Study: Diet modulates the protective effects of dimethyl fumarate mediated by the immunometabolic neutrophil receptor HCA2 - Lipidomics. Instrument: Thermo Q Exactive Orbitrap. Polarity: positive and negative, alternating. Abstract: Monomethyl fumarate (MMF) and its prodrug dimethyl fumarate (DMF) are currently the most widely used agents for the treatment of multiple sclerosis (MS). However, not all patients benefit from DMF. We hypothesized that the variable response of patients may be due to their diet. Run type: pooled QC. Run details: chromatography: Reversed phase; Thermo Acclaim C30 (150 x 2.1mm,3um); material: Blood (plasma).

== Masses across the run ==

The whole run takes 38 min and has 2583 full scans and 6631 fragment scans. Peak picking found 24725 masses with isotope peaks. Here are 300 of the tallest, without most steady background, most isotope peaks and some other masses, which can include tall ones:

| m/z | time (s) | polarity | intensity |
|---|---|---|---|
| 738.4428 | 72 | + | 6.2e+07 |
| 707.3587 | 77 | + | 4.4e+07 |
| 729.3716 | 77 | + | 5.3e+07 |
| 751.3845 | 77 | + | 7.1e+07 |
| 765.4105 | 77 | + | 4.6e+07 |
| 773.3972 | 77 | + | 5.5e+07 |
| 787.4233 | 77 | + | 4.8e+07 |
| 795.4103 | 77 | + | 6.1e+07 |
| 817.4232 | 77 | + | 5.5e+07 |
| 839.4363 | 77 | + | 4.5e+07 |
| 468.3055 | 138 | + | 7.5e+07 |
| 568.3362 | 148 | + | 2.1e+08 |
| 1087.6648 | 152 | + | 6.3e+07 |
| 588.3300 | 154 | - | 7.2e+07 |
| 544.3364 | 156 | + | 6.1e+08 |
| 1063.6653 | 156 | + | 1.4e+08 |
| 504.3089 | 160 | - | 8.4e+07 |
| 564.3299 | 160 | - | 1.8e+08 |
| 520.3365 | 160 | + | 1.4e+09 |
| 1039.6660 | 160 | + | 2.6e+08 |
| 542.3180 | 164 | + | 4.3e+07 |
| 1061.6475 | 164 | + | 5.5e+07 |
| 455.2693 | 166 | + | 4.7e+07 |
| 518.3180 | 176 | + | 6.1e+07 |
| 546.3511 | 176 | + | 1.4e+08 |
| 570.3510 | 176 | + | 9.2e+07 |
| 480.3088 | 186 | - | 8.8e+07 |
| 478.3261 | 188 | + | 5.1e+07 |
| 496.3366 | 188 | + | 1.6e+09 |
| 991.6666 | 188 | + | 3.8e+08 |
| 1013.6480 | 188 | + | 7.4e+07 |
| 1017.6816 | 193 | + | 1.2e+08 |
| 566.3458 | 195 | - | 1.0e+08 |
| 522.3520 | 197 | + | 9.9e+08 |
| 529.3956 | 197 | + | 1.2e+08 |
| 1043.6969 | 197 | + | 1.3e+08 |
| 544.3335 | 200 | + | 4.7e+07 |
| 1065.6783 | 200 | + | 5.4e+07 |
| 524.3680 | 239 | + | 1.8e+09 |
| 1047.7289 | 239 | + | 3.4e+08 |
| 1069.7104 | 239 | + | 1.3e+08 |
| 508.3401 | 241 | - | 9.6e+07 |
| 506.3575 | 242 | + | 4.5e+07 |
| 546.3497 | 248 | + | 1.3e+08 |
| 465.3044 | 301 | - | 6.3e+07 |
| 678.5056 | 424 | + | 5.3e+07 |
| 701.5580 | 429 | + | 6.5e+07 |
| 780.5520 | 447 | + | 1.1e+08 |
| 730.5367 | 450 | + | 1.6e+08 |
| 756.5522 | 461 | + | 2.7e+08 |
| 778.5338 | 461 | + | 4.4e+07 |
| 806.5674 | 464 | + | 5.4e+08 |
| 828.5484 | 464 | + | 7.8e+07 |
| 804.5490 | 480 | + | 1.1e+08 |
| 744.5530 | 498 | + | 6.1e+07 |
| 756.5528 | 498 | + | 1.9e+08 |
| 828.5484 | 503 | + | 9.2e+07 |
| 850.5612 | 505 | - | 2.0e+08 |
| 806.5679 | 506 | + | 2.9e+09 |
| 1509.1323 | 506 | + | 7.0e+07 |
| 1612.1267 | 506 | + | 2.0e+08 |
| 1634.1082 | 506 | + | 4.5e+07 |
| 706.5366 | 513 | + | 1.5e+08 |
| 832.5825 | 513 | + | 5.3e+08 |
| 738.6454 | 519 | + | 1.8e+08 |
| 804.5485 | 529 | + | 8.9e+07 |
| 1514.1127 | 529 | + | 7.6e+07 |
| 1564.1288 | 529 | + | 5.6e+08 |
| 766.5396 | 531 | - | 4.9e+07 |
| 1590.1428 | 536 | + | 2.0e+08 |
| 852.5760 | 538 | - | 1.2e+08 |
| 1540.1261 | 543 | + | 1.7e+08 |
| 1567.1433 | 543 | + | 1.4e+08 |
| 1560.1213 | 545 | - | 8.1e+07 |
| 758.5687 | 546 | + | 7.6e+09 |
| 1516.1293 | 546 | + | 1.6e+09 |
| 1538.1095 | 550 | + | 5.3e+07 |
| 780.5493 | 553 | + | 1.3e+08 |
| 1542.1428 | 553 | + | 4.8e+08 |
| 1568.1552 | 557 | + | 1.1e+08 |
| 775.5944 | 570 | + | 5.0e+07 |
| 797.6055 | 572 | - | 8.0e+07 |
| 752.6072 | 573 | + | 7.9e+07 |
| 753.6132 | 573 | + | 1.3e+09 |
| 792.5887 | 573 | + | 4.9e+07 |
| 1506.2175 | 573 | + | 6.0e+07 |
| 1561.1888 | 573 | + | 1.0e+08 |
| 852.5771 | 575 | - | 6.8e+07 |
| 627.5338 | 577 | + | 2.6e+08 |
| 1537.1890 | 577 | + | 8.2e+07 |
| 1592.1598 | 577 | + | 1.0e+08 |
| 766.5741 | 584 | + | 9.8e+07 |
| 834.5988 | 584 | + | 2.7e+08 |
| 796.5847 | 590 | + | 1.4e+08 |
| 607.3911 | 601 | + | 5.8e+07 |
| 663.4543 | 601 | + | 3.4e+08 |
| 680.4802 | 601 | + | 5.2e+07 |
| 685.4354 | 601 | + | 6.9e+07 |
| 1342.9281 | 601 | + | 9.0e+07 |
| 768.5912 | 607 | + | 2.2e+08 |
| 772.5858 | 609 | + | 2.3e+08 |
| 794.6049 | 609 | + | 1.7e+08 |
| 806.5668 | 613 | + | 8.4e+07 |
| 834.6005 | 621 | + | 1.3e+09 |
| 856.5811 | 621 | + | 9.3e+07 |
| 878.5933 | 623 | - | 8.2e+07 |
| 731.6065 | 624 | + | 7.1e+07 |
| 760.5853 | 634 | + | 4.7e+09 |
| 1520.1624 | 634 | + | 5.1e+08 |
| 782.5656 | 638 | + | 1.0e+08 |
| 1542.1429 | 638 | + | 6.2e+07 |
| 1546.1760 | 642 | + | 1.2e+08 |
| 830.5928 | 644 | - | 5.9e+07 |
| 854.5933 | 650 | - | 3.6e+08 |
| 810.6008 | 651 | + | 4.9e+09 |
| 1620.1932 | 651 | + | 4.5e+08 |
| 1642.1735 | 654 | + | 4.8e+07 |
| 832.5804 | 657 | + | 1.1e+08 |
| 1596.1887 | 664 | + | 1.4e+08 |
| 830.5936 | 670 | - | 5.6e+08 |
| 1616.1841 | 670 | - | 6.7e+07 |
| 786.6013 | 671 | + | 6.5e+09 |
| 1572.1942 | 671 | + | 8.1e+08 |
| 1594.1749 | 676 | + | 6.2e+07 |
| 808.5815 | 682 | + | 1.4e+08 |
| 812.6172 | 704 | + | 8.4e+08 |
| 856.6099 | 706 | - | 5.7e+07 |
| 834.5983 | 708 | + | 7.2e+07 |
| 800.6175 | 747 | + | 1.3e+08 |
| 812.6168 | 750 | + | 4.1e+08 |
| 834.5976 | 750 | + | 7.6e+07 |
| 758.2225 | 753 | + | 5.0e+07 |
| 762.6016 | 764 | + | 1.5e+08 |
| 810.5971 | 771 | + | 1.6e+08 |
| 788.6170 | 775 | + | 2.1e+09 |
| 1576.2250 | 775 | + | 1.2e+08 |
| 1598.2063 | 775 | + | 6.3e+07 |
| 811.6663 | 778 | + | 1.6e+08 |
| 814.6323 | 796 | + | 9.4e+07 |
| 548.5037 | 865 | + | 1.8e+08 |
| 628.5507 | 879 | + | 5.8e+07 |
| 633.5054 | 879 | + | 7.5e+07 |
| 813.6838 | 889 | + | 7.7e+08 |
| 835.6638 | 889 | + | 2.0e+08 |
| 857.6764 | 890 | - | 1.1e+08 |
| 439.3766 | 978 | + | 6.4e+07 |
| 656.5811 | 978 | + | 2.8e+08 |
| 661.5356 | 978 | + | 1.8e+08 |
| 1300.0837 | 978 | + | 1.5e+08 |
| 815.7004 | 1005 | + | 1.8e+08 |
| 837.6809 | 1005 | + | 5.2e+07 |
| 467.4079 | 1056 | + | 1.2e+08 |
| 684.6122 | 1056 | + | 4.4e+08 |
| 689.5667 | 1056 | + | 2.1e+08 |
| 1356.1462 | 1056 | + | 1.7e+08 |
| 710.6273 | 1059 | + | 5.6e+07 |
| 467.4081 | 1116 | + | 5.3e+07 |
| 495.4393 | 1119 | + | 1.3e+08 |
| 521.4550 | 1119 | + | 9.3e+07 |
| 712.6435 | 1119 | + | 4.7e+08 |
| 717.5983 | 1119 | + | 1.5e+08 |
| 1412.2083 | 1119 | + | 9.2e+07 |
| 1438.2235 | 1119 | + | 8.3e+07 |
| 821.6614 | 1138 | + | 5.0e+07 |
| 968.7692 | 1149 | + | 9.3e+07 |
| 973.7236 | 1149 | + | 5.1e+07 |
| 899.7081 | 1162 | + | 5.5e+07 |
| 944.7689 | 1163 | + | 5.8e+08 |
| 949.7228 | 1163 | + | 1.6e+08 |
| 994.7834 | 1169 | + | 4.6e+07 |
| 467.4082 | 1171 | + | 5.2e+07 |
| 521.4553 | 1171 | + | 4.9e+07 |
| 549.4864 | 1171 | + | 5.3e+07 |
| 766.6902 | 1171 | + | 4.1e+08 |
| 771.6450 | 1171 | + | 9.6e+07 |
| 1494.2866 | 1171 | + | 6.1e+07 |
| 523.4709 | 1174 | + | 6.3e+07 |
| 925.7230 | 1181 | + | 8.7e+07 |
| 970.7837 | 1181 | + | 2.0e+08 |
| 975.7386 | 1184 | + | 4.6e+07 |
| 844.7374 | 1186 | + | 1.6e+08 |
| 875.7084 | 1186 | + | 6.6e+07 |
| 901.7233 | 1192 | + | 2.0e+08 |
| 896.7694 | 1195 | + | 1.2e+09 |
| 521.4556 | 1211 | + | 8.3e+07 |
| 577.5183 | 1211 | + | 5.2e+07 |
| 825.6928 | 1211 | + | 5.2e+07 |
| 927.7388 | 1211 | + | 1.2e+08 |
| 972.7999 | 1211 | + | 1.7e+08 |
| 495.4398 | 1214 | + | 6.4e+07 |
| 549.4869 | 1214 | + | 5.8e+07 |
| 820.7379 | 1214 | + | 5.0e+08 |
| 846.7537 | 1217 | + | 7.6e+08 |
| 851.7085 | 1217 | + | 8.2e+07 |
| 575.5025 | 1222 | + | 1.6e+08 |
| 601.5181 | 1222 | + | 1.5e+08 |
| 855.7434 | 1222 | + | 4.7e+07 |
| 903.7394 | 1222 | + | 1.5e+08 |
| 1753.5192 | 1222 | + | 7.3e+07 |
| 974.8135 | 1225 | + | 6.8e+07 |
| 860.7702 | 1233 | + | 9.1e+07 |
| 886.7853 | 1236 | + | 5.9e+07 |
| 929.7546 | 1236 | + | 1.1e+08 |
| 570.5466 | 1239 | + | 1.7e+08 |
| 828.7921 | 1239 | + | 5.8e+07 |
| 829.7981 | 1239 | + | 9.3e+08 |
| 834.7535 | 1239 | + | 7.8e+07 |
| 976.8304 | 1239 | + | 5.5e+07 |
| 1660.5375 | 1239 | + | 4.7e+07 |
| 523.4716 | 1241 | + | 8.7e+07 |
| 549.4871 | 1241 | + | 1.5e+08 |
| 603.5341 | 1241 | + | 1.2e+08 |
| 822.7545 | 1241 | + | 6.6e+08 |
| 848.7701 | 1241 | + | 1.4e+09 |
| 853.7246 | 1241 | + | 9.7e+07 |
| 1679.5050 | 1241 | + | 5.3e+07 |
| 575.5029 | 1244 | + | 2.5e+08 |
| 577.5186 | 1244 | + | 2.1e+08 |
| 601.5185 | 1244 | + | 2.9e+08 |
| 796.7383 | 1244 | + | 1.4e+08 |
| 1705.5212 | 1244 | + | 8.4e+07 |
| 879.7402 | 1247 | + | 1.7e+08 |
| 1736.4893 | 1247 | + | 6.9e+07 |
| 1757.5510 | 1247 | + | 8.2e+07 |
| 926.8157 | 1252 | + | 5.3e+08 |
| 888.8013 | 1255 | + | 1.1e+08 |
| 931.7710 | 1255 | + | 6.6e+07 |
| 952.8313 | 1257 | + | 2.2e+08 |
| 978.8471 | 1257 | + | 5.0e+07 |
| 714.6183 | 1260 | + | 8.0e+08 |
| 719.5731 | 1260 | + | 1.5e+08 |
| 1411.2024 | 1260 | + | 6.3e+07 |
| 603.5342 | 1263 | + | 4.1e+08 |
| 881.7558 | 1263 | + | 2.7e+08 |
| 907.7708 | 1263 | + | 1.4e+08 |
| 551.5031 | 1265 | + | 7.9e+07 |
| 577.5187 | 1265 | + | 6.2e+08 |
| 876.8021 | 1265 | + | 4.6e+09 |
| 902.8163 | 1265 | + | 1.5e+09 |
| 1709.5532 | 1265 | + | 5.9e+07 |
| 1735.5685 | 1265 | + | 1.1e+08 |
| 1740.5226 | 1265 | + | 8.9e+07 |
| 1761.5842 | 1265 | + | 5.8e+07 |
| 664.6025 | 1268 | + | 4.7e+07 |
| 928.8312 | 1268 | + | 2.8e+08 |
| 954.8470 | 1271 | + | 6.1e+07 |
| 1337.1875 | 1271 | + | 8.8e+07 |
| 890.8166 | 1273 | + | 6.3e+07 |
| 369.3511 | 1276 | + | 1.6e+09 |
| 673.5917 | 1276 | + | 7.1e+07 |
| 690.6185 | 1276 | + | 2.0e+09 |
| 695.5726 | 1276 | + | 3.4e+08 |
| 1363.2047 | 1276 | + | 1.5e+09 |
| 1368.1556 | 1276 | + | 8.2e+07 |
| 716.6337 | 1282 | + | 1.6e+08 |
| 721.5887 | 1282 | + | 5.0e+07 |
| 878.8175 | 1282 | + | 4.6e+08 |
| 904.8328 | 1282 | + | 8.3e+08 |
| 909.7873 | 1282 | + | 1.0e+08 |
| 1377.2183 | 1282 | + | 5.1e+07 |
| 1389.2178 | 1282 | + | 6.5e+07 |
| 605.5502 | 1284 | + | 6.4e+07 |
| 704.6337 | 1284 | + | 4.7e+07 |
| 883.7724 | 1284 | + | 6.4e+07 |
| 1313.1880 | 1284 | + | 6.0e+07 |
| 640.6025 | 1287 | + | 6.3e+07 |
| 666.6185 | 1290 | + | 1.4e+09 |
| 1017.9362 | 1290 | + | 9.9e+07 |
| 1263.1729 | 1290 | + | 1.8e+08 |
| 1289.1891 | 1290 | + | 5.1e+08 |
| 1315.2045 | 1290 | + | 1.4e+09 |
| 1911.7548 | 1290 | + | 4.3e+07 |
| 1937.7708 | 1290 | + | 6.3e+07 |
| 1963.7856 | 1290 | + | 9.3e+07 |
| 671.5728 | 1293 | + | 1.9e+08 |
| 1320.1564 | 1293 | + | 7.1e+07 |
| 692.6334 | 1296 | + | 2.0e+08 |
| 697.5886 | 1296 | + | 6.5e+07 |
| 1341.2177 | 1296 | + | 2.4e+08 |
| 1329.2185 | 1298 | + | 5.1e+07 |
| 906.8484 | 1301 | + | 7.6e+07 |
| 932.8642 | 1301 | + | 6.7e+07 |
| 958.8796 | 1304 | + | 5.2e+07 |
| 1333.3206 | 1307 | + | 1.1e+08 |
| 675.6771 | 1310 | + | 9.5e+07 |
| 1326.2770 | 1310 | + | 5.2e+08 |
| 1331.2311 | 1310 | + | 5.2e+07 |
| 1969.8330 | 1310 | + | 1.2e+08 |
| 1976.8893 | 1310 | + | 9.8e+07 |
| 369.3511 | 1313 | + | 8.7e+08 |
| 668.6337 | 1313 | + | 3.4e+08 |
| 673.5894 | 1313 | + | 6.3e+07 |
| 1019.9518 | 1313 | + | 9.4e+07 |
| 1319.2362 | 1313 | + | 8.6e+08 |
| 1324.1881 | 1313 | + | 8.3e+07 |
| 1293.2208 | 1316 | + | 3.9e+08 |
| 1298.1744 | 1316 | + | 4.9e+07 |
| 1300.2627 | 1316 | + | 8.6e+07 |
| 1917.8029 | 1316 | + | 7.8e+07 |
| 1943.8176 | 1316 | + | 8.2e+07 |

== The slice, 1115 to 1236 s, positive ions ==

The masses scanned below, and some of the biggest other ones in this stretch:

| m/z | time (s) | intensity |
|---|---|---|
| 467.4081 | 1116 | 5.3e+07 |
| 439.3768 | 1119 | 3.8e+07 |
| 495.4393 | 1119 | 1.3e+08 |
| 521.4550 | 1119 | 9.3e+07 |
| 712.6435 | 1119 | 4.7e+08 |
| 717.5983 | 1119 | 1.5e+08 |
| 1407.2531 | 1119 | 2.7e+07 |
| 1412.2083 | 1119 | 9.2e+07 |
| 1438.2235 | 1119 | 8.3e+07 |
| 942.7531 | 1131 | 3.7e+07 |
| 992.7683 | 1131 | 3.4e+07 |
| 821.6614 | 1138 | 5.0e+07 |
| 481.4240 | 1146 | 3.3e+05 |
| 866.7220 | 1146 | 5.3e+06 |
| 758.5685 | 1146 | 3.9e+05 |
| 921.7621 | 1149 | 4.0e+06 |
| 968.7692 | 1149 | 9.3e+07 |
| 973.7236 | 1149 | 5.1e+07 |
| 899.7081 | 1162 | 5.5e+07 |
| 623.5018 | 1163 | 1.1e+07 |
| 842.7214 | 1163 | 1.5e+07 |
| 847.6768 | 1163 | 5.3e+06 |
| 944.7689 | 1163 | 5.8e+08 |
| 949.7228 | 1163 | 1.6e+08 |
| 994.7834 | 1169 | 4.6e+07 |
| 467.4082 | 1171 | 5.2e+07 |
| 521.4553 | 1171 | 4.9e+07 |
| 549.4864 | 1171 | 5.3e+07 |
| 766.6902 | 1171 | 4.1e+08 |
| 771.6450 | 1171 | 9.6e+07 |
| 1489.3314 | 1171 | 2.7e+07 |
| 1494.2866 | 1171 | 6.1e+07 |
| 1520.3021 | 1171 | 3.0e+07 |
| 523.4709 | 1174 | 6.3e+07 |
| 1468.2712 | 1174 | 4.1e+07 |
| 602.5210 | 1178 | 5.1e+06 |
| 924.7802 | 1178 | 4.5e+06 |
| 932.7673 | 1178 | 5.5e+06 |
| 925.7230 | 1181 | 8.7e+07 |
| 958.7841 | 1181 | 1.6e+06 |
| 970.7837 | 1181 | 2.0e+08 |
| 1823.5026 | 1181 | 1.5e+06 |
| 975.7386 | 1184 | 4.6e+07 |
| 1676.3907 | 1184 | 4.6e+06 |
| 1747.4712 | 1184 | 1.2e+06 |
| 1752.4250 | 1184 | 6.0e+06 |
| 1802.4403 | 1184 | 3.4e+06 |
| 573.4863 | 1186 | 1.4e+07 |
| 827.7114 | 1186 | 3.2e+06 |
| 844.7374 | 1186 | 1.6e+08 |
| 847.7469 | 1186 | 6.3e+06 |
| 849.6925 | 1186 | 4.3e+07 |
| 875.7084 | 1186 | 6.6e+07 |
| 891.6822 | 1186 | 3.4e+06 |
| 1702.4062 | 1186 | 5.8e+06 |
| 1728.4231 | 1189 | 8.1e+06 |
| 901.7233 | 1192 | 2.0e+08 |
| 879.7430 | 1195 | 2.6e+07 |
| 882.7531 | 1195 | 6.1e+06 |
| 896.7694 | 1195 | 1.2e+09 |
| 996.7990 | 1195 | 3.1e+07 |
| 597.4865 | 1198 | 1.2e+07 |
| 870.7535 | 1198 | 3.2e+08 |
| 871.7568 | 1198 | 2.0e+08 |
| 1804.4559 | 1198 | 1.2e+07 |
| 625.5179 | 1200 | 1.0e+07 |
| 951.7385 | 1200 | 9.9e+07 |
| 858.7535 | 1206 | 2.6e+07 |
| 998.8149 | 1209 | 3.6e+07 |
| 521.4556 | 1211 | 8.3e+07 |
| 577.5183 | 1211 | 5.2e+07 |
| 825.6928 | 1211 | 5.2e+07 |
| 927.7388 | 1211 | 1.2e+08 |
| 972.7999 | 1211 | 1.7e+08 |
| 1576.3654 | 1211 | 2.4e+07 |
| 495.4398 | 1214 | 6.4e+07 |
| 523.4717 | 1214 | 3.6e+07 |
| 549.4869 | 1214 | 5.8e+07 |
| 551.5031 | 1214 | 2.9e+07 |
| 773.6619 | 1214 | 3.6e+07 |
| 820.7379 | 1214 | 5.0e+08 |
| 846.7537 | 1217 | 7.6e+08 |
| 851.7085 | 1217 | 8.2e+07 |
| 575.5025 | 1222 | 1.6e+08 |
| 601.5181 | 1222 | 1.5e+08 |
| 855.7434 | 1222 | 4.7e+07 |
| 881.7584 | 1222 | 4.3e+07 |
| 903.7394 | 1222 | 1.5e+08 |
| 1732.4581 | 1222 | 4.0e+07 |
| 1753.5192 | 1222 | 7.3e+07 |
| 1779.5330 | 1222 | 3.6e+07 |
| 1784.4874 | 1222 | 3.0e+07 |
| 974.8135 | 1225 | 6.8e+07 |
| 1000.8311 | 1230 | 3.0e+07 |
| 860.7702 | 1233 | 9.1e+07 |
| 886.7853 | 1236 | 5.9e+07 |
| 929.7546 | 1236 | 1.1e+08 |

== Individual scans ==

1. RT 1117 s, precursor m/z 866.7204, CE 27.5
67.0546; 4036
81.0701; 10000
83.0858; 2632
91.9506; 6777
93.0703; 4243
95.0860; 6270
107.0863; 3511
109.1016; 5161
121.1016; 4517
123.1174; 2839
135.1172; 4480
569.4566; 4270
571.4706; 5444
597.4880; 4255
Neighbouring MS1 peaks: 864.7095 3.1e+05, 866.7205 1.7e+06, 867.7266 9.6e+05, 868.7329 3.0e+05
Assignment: [M+NH4]+ of TG 52:7, C55H92O6 (rule-based lipid annotation). Sum composition; the individual chains are not resolved.
Annotated peaks:
  597.4880 = C39H65O4+
  571.4706 = C37H63O4+
  569.4566 = C37H61O4+
  135.1172 = C10H15+
  123.1174 = C9H15+
  121.1016 = C9H13+
  109.1016 = C8H13+
  107.0863 = C8H11+
  95.0860 = C7H11+
  93.0703 = C7H9+
  83.0858 = C6H11+
  81.0701 = C6H9+
  67.0546 = C5H7+

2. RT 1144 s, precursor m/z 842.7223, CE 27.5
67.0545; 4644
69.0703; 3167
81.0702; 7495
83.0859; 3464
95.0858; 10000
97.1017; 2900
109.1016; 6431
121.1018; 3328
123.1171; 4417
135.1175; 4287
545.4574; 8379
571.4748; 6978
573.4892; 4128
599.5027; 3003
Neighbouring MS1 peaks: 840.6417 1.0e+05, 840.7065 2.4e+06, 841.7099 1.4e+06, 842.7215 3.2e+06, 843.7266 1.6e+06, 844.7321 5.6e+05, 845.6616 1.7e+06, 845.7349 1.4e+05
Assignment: [M+NH4]+ of TG 50:5, C53H92O6 (rule-based lipid annotation).
Annotated peaks:
  599.5027 = C39H67O4+
  573.4892 = C37H65O4+
  571.4748 = C37H63O4+
  545.4574 = C35H61O4+
  135.1175 = C10H15+
  123.1171 = C9H15+
  121.1018 = C9H13+
  109.1016 = C8H13+
  97.1017 = C7H13+
  95.0858 = C7H11+
  83.0859 = C6H11+
  81.0702 = C6H9+
  69.0703 = C5H9+
  67.0545 = C5H7+

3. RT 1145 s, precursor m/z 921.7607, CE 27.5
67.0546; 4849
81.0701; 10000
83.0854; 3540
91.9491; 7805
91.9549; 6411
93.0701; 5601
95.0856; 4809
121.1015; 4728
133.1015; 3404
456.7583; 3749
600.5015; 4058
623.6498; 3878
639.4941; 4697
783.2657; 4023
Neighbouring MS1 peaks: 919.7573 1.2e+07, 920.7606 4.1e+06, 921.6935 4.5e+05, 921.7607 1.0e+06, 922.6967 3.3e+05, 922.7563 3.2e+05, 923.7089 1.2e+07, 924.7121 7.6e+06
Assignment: Composition C58H101N2O6+; not identified further. This ion alone may not settle the call.
Annotated peaks:
  600.5015 = C38H66NO4+
  133.1015 = C10H13+
  121.1015 = C9H13+
  95.0856 = C7H11+
  93.0701 = C7H9+
  83.0854 = C6H11+
  81.0701 = C6H9+
  67.0546 = C5H7+

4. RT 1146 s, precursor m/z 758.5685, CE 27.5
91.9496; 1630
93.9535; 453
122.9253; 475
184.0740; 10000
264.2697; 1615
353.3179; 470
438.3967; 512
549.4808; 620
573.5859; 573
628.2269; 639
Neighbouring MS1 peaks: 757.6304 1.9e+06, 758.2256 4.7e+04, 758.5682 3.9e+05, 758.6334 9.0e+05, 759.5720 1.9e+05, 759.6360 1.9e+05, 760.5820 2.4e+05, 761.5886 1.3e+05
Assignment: C42H81NO8P+; most likely C42H80NO8P as [M+H]+. No structure assigned.
Annotated peaks:
  438.3967 = C27H52NO3+
  264.2697 = C18H34N+
  184.0740 = C5H15NO4P+

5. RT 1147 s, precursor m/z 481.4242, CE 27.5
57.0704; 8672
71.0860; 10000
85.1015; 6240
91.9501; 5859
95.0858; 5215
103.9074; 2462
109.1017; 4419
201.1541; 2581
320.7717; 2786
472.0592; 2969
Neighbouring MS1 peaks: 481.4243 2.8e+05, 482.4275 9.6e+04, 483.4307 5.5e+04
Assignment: Composition C30H57O4+; not identified further. Likely class: Glycerolipids. May be an in-source fragment.
Annotated peaks:
  109.1017 = C8H13+
  95.0858 = C7H11+
  85.1015 = C6H13+
  71.0860 = C5H11+
  57.0704 = C4H9+

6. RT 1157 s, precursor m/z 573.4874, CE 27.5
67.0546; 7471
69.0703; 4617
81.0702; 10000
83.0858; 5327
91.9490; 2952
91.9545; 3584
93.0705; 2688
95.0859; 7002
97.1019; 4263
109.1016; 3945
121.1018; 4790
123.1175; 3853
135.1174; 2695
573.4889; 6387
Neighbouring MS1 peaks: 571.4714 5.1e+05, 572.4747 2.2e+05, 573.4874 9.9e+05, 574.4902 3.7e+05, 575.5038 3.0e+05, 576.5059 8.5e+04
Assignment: Precursor ion composition C37H65O4+; no structure assigned.
Annotated peaks:
  573.4889 = precursor
  135.1174 = C10H15+
  123.1175 = C9H15+
  121.1018 = C9H13+
  109.1016 = C8H13+
  97.1019 = C7H13+
  95.0859 = C7H11+
  93.0705 = C7H9+
  83.0858 = C6H11+
  81.0702 = C6H9+
  69.0703 = C5H9+
  67.0546 = C5H7+

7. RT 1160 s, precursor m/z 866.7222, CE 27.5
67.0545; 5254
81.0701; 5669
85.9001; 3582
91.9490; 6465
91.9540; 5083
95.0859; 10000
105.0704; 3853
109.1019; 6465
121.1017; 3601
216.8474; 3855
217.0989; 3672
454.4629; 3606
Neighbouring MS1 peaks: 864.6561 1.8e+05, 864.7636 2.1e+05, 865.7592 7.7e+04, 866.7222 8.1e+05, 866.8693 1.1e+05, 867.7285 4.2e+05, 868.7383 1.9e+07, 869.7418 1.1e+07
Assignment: Composition C55H96NO6+; not identified further.
Annotated peaks:
  454.4629 = C29H60NO2+
  121.1017 = C9H13+
  109.1019 = C8H13+
  105.0704 = C8H9+
  95.0859 = C7H11+
  81.0701 = C6H9+
  67.0545 = C5H7+

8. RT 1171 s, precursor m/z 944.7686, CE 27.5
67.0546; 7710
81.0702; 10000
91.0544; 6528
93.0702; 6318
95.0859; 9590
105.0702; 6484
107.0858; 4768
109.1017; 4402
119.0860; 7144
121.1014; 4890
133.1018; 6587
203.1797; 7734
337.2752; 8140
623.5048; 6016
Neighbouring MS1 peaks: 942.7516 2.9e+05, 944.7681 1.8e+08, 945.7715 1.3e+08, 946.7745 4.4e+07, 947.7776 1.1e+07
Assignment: Tentative composition C61H102NO6+.
Annotated peaks:
  623.5048 = C41H67O4+
  337.2752 = C21H37O3+
  203.1797 = C15H23+
  133.1018 = C10H13+
  121.1014 = C9H13+
  119.0860 = C9H11+
  109.1017 = C8H13+
  107.0858 = C8H11+
  105.0702 = C8H9+
  95.0859 = C7H11+
  93.0702 = C7H9+
  91.0544 = C7H7+
  81.0702 = C6H9+
  67.0546 = C5H7+

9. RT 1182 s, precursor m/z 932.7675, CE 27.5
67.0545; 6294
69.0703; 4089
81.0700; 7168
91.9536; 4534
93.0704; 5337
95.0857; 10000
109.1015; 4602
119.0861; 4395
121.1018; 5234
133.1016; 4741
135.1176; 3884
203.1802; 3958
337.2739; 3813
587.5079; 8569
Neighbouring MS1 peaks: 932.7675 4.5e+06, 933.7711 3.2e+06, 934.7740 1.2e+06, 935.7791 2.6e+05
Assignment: Composition C60H102NO6+; not identified further.
Annotated peaks:
  337.2739 = C21H37O3+
  203.1802 = C15H23+
  135.1176 = C10H15+
  133.1016 = C10H13+
  121.1018 = C9H13+
  119.0861 = C9H11+
  109.1015 = C8H13+
  95.0857 = C7H11+
  93.0704 = C7H9+
  81.0700 = C6H9+
  69.0703 = C5H9+
  67.0545 = C5H7+

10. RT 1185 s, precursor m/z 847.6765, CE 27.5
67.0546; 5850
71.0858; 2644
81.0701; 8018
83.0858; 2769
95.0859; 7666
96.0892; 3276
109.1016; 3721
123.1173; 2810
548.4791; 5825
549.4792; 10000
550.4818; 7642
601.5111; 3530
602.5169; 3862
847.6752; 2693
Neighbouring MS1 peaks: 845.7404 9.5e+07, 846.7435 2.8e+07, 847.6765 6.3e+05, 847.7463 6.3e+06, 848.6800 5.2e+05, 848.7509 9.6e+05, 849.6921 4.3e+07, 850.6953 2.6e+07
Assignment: This mass peaks at the same time as that of scan 2, and together they fit one molecule, C53H92O6, as [M+NH4]+ there and [M+Na]+ here. The ion is then C53H92NaO6+.
Annotated peaks:
  847.6752 = precursor
  123.1173 = C9H15+
  109.1016 = C8H13+
  95.0859 = C7H11+
  83.0858 = C6H11+
  81.0701 = C6H9+
  71.0858 = C5H11+
  67.0546 = C5H7+

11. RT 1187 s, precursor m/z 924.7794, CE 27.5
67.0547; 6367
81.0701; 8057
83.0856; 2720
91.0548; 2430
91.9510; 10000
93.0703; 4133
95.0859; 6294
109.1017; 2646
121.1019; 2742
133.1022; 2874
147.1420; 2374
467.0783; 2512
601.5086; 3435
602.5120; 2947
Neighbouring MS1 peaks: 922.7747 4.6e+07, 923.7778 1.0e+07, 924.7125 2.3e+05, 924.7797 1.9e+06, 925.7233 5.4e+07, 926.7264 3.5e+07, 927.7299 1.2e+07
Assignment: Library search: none. No formula scored well. Low-mass fragments fit 133.1022 C10H13+, 121.1019 C9H13+, 109.1017 C8H13+, 95.0859 C7H11+, 93.0703 C7H9+, 91.0548 C7H7+, 83.0856 C6H11+, 81.0701 C6H9+, 67.0547 C5H7+. Often a marker: 91.0548 (benzyl or tropylium); isomers are possible.

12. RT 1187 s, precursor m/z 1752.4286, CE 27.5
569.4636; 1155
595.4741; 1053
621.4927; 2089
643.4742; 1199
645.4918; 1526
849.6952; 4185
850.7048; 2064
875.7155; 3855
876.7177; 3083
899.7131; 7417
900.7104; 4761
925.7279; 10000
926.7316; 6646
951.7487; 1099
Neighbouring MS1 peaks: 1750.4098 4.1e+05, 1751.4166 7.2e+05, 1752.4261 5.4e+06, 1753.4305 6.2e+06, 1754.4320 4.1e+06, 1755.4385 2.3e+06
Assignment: Tentative composition C112H192NaO12+. This ion alone may not settle the call. Some main peaks are unassigned, so the spectrum may be mixed.

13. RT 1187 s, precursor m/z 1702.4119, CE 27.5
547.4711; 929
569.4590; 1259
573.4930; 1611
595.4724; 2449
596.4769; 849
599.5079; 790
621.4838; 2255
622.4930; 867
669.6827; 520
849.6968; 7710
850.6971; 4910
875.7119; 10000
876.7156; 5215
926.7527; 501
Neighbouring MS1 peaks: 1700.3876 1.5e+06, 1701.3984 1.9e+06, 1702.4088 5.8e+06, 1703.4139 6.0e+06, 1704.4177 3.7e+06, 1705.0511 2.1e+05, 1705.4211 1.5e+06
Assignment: Tentative composition C110H189O12+. This ion alone may not settle the call. Some main peaks are unassigned, so the spectrum may be mixed.

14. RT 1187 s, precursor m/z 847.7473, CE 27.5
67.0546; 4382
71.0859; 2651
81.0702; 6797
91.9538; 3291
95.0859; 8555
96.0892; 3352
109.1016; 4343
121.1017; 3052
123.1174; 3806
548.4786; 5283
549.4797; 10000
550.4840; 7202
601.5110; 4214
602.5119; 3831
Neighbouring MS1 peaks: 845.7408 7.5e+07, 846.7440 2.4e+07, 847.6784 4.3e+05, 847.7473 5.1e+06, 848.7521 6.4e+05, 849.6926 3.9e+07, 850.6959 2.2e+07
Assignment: Tentative composition C52H99N2O6+. This ion alone may not settle the call.
Annotated peaks:
  602.5119 = C38H68NO4+
  601.5110 = C38H67NO4+•
  550.4840 = C34H64NO4+
  549.4797 = C34H63NO4+•
  123.1174 = C9H15+
  121.1017 = C9H13+
  109.1016 = C8H13+
  95.0859 = C7H11+
  81.0702 = C6H9+
  71.0859 = C5H11+
  67.0546 = C5H7+

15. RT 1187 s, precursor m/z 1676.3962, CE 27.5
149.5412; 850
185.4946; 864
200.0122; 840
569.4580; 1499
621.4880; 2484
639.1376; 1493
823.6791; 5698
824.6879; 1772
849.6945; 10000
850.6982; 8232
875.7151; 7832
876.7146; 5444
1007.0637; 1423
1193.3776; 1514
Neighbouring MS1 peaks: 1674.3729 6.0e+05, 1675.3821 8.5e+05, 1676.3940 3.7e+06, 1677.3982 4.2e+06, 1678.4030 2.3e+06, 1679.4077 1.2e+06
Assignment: Tentative composition C106H188NaO12+. This ion alone may not settle the call. Some main peaks are unassigned, so the spectrum may be mixed.

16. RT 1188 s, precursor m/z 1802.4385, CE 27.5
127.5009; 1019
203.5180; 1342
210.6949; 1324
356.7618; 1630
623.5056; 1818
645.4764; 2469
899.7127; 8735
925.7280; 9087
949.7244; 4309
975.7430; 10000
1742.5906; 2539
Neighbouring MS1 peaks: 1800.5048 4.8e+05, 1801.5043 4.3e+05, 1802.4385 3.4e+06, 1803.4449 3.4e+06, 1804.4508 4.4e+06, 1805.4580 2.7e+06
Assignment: Tentative composition C118H193O12+. This ion alone may not settle the call. Some main peaks are unassigned, so the spectrum may be mixed.

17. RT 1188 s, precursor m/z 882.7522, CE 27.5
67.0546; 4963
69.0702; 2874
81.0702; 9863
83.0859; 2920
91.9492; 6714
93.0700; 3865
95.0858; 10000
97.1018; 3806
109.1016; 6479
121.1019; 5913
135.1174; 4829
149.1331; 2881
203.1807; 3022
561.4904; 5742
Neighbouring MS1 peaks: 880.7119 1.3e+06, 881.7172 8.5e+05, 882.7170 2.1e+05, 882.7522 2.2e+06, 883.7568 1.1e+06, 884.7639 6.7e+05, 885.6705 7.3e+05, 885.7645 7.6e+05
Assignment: Tentative composition C56H100NO6+.
Annotated peaks:
  561.4904 = C36H65O4+
  203.1807 = C15H23+
  149.1331 = C11H17+
  135.1174 = C10H15+
  121.1019 = C9H13+
  109.1016 = C8H13+
  97.1018 = C7H13+
  95.0858 = C7H11+
  93.0700 = C7H9+
  83.0859 = C6H11+
  81.0702 = C6H9+
  69.0702 = C5H9+
  67.0546 = C5H7+

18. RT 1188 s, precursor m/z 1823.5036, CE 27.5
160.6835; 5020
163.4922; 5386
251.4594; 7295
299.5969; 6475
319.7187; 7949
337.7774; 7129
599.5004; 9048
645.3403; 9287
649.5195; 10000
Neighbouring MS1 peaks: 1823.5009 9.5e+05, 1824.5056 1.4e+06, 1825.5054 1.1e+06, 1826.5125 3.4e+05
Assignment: Tentative composition C118H200NO12+. This ion alone may not settle the call. Some main peaks are unassigned, so the spectrum may be mixed.

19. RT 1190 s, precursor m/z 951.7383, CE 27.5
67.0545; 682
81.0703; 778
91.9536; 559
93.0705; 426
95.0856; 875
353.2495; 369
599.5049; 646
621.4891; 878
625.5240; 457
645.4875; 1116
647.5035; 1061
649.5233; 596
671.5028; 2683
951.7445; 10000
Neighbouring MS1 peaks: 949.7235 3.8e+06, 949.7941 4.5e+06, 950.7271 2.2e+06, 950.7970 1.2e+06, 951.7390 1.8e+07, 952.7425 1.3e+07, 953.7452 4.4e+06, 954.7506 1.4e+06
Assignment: Tentative composition C61H100NaO6+.
Annotated peaks:
  951.7445 = precursor
  625.5240 = C41H69O4+
  353.2495 = C24H33O2+
  95.0856 = C7H11+
  93.0705 = C7H9+
  81.0703 = C6H9+
  67.0545 = C5H7+

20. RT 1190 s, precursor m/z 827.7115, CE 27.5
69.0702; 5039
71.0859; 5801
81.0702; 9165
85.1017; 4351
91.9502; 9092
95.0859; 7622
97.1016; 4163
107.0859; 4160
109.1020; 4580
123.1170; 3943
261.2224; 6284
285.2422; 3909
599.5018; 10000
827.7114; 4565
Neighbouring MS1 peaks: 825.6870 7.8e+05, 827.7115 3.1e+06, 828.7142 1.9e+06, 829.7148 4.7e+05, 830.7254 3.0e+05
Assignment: Tentative composition C53H95O6+.
Annotated peaks:
  827.7114 = precursor
  599.5018 = C39H67O4+
  285.2422 = C17H33O3+
  261.2224 = C18H29O+
  123.1170 = C9H15+
  109.1020 = C8H13+
  107.0859 = C8H11+
  97.1016 = C7H13+
  95.0859 = C7H11+
  85.1017 = C6H13+
  81.0702 = C6H9+
  71.0859 = C5H11+
  69.0702 = C5H9+

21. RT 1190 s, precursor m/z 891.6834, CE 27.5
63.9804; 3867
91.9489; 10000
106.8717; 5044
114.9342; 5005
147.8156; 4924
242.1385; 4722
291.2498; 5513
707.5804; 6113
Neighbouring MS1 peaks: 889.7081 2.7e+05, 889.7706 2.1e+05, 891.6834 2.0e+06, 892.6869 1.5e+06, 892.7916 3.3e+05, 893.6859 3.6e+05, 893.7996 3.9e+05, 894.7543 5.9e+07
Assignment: Tentative composition C55H96KO6+. This ion alone may not settle the call. Some main peaks are unassigned, so the spectrum may be mixed.

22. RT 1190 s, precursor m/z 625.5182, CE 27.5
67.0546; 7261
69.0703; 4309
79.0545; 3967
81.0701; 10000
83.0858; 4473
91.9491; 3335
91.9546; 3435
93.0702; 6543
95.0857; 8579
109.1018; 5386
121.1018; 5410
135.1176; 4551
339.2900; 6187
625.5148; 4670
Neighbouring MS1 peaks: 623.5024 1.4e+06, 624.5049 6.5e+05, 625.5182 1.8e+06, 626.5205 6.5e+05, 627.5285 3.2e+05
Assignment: C41H69O4+; most likely C41H70O5 as [M+H-H2O]+. No structure assigned.
Annotated peaks:
  625.5148 = precursor
  339.2900 = C21H39O3+
  135.1176 = C10H15+
  121.1018 = C9H13+
  109.1018 = C8H13+
  95.0857 = C7H11+
  93.0702 = C7H9+
  83.0858 = C6H11+
  81.0701 = C6H9+
  79.0545 = C6H7+
  69.0703 = C5H9+
  67.0546 = C5H7+

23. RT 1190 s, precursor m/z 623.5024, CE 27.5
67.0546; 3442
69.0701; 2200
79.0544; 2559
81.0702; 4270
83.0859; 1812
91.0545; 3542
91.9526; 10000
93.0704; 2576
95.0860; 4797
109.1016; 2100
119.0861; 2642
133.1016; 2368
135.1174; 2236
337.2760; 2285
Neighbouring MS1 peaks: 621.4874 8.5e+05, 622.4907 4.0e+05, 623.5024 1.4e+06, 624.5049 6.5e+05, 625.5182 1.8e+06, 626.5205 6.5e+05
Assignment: Composition C41H67O4+; not identified further. This scan alone may not settle the call.
Annotated peaks:
  337.2760 = C21H37O3+
  135.1174 = C10H15+
  133.1016 = C10H13+
  119.0861 = C9H11+
  109.1016 = C8H13+
  95.0860 = C7H11+
  93.0704 = C7H9+
  91.0545 = C7H7+
  83.0859 = C6H11+
  81.0702 = C6H9+
  79.0544 = C6H7+
  69.0701 = C5H9+
  67.0546 = C5H7+

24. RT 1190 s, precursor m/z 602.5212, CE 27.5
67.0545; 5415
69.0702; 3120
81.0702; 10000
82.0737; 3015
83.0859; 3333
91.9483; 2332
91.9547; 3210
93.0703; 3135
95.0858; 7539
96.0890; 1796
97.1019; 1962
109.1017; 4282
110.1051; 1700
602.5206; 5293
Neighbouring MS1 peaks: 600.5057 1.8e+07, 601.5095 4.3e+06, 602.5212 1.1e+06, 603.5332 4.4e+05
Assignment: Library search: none. No formula scored well. Low-mass fragments fit 109.1017 C8H13+, 97.1019 C7H13+, 95.0858 C7H11+, 93.0703 C7H9+, 83.0859 C6H11+, 81.0702 C6H9+, 69.0702 C5H9+, 67.0545 C5H7+.

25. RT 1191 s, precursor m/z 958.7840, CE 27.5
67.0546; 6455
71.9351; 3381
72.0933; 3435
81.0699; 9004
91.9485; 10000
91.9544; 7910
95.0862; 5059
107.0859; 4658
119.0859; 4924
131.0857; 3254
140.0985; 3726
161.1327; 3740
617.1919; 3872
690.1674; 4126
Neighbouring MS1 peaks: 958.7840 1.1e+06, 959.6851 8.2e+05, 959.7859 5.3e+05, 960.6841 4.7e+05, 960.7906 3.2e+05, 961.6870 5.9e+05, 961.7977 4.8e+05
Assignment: Tentative composition C62H104NO6+.
Annotated peaks:
  161.1327 = C12H17+
  131.0857 = C10H11+
  119.0859 = C9H11+
  107.0859 = C8H11+
  95.0862 = C7H11+
  81.0699 = C6H9+
  67.0546 = C5H7+

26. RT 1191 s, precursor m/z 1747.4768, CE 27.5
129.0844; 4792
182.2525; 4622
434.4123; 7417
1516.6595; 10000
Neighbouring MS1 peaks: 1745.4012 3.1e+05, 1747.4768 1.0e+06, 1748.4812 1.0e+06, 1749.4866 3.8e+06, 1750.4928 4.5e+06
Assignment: Tentative composition C112H196NO12+. This ion alone may not settle the call. Some main peaks are unassigned, so the spectrum may be mixed.

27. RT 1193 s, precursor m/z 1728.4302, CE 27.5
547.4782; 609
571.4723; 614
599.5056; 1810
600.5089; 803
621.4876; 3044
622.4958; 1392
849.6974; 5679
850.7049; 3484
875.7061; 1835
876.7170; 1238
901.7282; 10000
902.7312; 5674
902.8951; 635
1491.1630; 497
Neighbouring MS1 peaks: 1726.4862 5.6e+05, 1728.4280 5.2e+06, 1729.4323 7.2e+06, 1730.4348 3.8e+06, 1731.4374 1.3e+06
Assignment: Tentative composition C110H192NaO12+. This ion alone may not settle the call. Some main peaks are unassigned, so the spectrum may be mixed.

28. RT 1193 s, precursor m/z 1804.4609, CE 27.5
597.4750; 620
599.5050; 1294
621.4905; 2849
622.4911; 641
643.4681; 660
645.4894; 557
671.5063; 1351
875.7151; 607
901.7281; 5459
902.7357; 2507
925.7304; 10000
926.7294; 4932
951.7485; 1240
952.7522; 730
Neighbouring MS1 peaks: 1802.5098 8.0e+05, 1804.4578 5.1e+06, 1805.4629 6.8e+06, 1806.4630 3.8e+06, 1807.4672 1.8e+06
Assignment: Tentative composition C116H196NaO12+. This ion alone may not settle the call. Some main peaks are unassigned, so the spectrum may be mixed.

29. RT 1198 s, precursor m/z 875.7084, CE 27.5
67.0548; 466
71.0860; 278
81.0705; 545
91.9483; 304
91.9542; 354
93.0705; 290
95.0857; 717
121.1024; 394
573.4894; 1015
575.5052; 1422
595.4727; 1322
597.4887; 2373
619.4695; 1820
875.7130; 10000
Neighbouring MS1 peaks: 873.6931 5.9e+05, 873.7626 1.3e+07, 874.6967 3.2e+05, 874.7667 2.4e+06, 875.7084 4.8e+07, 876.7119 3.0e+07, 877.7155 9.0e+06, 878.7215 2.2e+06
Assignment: C55H96NaO6+; most likely C55H96O6 as [M+Na]+. No structure assigned.
Annotated peaks:
  875.7130 = precursor
  619.4695 = C39H64NaO4+
  121.1024 = C9H13+
  95.0857 = C7H11+
  93.0705 = C7H9+
  81.0705 = C6H9+
  71.0860 = C5H11+
  67.0548 = C5H7+

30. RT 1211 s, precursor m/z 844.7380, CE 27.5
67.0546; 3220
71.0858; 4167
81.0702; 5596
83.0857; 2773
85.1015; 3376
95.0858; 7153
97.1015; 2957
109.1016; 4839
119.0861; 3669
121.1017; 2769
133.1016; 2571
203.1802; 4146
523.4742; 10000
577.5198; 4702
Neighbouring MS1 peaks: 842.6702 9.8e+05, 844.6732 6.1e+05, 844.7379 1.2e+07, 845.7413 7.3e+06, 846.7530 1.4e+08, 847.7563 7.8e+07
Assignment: This mass peaks at the same time as that of scan 20, and together they fit one molecule, C53H94O6, as [M+H]+ there and [M+NH4]+ here. The ion is then C53H98NO6+.
Annotated peaks:
  577.5198 = C37H69O4+
  523.4742 = C33H63O4+
  203.1802 = C15H23+
  133.1016 = C10H13+
  121.1017 = C9H13+
  119.0861 = C9H11+
  109.1016 = C8H13+
  97.1015 = C7H13+
  95.0858 = C7H11+
  85.1015 = C6H13+
  83.0857 = C6H11+
  81.0702 = C6H9+
  71.0858 = C5H11+
  67.0546 = C5H7+

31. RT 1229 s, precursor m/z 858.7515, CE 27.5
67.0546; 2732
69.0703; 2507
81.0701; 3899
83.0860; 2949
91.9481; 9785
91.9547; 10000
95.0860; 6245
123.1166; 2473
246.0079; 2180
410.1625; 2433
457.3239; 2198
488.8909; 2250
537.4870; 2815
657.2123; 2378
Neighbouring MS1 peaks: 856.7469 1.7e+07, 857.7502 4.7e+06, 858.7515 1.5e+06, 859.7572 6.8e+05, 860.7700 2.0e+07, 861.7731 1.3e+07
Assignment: Tentative composition C54H100NO6+. This scan alone may not settle the call.

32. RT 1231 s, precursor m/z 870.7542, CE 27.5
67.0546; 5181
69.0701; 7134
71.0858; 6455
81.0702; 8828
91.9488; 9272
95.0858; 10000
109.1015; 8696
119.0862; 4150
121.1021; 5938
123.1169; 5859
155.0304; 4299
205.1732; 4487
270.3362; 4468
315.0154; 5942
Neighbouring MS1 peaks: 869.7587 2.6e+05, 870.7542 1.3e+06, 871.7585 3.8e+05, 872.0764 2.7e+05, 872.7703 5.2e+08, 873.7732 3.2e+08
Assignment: Tentative composition C55H100NO6+.
Annotated peaks:
  123.1169 = C9H15+
  121.1021 = C9H13+
  119.0862 = C9H11+
  109.1015 = C8H13+
  95.0858 = C7H11+
  81.0702 = C6H9+
  71.0858 = C5H11+
  69.0701 = C5H9+
  67.0546 = C5H7+

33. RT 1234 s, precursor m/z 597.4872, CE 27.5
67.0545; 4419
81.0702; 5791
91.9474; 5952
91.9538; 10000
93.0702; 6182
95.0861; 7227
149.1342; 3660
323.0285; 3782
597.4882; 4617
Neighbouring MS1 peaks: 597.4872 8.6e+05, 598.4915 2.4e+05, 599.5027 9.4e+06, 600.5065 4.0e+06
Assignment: Composition C39H65O4+; not identified further. This scan alone may not settle the call.
Annotated peaks:
  597.4882 = precursor
  95.0861 = C7H11+
  93.0702 = C7H9+
  81.0702 = C6H9+
  67.0545 = C5H7+

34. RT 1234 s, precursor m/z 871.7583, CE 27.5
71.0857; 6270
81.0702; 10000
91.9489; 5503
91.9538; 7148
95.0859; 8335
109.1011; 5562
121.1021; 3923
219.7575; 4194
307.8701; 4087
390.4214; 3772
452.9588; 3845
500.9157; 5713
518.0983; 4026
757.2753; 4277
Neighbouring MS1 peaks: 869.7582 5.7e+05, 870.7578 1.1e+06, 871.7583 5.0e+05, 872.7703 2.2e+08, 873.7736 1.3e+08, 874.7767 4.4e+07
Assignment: Tentative composition C55H100NO6+. The selected precursor is its M+1 isotope peak.

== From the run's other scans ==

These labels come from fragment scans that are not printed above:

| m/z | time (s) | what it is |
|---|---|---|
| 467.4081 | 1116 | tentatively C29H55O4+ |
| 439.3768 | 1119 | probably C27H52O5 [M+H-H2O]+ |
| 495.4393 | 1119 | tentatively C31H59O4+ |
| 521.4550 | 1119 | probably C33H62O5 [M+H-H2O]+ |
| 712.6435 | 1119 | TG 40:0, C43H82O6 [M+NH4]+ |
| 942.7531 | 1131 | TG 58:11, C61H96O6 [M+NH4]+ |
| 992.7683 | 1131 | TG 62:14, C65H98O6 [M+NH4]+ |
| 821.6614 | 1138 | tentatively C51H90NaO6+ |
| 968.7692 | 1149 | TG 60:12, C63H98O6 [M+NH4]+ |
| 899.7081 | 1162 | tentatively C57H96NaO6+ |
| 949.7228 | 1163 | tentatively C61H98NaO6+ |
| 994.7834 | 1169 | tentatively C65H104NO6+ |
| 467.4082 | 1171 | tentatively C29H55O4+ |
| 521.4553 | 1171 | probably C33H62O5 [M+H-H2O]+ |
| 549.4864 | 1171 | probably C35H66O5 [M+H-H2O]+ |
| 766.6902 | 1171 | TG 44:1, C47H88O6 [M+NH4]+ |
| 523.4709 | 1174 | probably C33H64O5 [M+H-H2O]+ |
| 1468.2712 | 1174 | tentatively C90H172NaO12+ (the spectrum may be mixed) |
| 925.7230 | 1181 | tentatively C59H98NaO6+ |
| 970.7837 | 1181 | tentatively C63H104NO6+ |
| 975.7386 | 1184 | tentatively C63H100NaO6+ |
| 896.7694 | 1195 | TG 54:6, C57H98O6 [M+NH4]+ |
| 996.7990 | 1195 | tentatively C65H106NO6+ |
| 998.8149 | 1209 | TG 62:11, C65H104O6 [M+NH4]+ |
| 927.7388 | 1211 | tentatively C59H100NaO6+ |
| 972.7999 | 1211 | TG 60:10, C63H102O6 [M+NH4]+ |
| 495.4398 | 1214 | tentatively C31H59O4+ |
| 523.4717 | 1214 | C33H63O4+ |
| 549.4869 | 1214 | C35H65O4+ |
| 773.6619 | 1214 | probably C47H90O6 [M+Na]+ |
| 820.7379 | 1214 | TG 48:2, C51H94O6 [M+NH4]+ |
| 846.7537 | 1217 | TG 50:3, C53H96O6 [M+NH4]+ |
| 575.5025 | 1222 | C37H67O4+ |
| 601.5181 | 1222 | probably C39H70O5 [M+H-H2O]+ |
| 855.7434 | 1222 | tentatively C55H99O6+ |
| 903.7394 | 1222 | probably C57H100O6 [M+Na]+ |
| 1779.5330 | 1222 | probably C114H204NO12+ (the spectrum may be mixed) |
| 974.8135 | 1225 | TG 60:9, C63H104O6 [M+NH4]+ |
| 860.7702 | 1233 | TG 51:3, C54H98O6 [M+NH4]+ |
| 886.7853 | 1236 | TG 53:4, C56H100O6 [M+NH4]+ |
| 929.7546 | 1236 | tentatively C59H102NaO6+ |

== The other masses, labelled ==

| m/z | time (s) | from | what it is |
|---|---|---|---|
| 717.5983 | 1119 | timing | probably [M+Na]+ of the molecule that gives 712.6435 (TG 40:0) |
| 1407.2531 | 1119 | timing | probably [2M+NH4]+ of the molecule that gives 712.6435 (TG 40:0) |
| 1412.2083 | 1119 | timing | probably [2M+Na]+ of the molecule that gives 712.6435 (TG 40:0) |
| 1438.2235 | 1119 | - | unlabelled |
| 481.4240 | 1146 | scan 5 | C30H57O4+ |
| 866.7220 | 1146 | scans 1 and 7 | TG 52:7, C55H92O6 [M+NH4]+ |
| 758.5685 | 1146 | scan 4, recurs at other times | probably C42H80NO8P [M+H]+ (perhaps background, or a peak's tail) |
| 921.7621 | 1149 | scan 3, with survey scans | probably an isotope peak of 918.7537, and not the ion that its scan alone suggests |
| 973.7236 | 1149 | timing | probably [M+Na]+ of the molecule that gives 968.7692 (TG 60:12) |
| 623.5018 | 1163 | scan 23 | probably C41H67O4+ |
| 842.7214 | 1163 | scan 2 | TG 50:5, C53H92O6 [M+NH4]+ |
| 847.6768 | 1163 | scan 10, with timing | probably [M+Na]+ of the molecule that gives 842.7214 (TG 50:5) |
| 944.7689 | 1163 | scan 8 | tentatively C61H102NO6+ |
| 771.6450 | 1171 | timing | probably [M+Na]+ of the molecule that gives 766.6902 (TG 44:1) |
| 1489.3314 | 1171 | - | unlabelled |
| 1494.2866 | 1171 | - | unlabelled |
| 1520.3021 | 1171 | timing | probably [2M+Na]+ of the molecule that gives 766.6902 (TG 44:1) |
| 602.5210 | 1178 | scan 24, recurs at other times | unlabelled (perhaps background, or a peak's tail) |
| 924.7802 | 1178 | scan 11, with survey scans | probably an isotope peak of 920.7684 |
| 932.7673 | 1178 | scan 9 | C60H102NO6+ |
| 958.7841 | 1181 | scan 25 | tentatively C62H104NO6+ |
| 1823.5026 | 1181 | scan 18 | tentatively C118H200NO12+ (the spectrum may be mixed) |
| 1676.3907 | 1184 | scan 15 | tentatively C106H188NaO12+ (the spectrum may be mixed) |
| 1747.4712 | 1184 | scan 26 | tentatively C112H196NO12+ (the spectrum may be mixed) |
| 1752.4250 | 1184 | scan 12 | tentatively C112H192NaO12+ (the spectrum may be mixed) |
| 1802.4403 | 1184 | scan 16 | tentatively C118H193O12+ (the spectrum may be mixed) |
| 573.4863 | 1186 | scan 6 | C37H65O4+ |
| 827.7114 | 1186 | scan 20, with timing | probably [M+H]+ of the molecule that gives 844.7374 (C53H94O6) |
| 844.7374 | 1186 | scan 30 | probably C53H94O6 [M+NH4]+ |
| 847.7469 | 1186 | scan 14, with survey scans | probably an isotope peak of 844.7374, and not the ion that its scan alone suggests |
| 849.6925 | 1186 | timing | probably [M+Na]+ of the molecule that gives 844.7374 (C53H94O6) |
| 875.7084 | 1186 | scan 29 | probably C55H96O6 [M+Na]+ |
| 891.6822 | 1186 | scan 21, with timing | probably [M+K]+ of the molecule that gives 875.7084 (C55H96O6) |
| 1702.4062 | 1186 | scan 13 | tentatively C110H189O12+ (the spectrum may be mixed) |
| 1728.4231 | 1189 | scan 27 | tentatively C110H192NaO12+ (the spectrum may be mixed) |
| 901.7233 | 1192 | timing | probably [M+Na]+ of the molecule that gives 896.7694 (TG 54:6) |
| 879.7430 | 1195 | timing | probably [M+H]+ of the molecule that gives 896.7694 (TG 54:6) |
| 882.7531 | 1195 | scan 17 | tentatively C56H100NO6+ |
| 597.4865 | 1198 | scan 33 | probably C39H65O4+ |
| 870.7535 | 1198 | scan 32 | tentatively C55H100NO6+ |
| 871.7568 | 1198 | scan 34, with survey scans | probably an isotope peak of 870.7535 |
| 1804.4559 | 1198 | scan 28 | tentatively C116H196NaO12+ (the spectrum may be mixed) |
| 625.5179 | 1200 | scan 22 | probably C41H70O5 [M+H-H2O]+ |
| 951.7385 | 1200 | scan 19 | tentatively C61H100NaO6+ |
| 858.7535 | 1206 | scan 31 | tentatively C54H100NO6+ |
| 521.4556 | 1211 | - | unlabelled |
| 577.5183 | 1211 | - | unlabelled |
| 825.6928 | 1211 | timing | probably [M+Na]+ of the molecule that gives 820.7379 (TG 48:2) |
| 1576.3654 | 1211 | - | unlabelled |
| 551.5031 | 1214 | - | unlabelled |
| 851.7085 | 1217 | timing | probably [M+Na]+ of the molecule that gives 846.7537 (TG 50:3) |
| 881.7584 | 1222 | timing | probably [M+H]+ of the molecule that gives 903.7394 (C57H100O6) |
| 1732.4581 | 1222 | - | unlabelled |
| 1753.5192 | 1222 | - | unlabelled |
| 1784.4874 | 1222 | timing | probably [2M+Na]+ of the molecule that gives 903.7394 (C57H100O6) |
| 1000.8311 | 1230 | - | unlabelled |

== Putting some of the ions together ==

- At 1119 s, 4 masses probably come from one molecule, TG 40:0 (C43H82O6): 712.6435 [M+NH4]+, 717.5983 [M+Na]+, 1412.2083 [2M+Na]+ and 1407.2531 [2M+NH4]+.
- At 1149 s, 2 masses probably come from one molecule, TG 60:12 (C63H98O6): 968.7692 [M+NH4]+ and 973.7236 [M+Na]+.
- At 1163 s, 2 masses probably come from one molecule, TG 50:5 (C53H92O6): 842.7214 [M+NH4]+ and 847.6768 [M+Na]+.
- At 1171 s, 3 masses probably come from one molecule, TG 44:1 (C47H88O6): 766.6902 [M+NH4]+, 771.6450 [M+Na]+ and 1520.3021 [2M+Na]+.
- At 1186 s, 3 masses probably come from one molecule, C53H94O6: 844.7374 [M+NH4]+, 827.7114 [M+H]+ and 849.6925 [M+Na]+.
- At 1186 s, 2 masses probably come from one molecule, C55H96O6: 875.7084 [M+Na]+ and 891.6822 [M+K]+.
- At 1195 s, 3 masses probably come from one molecule, TG 54:6 (C57H98O6): 896.7694 [M+NH4]+, 879.7430 [M+H]+ and 901.7233 [M+Na]+.
- At 1214 s, 2 masses probably come from one molecule, TG 48:2 (C51H94O6): 820.7379 [M+NH4]+ and 825.6928 [M+Na]+.
- At 1217 s, 2 masses probably come from one molecule, TG 50:3 (C53H96O6): 846.7537 [M+NH4]+ and 851.7085 [M+Na]+.
- At 1222 s, 3 masses probably come from one molecule, C57H100O6: 903.7394 [M+Na]+, 881.7584 [M+H]+ and 1784.4874 [2M+Na]+.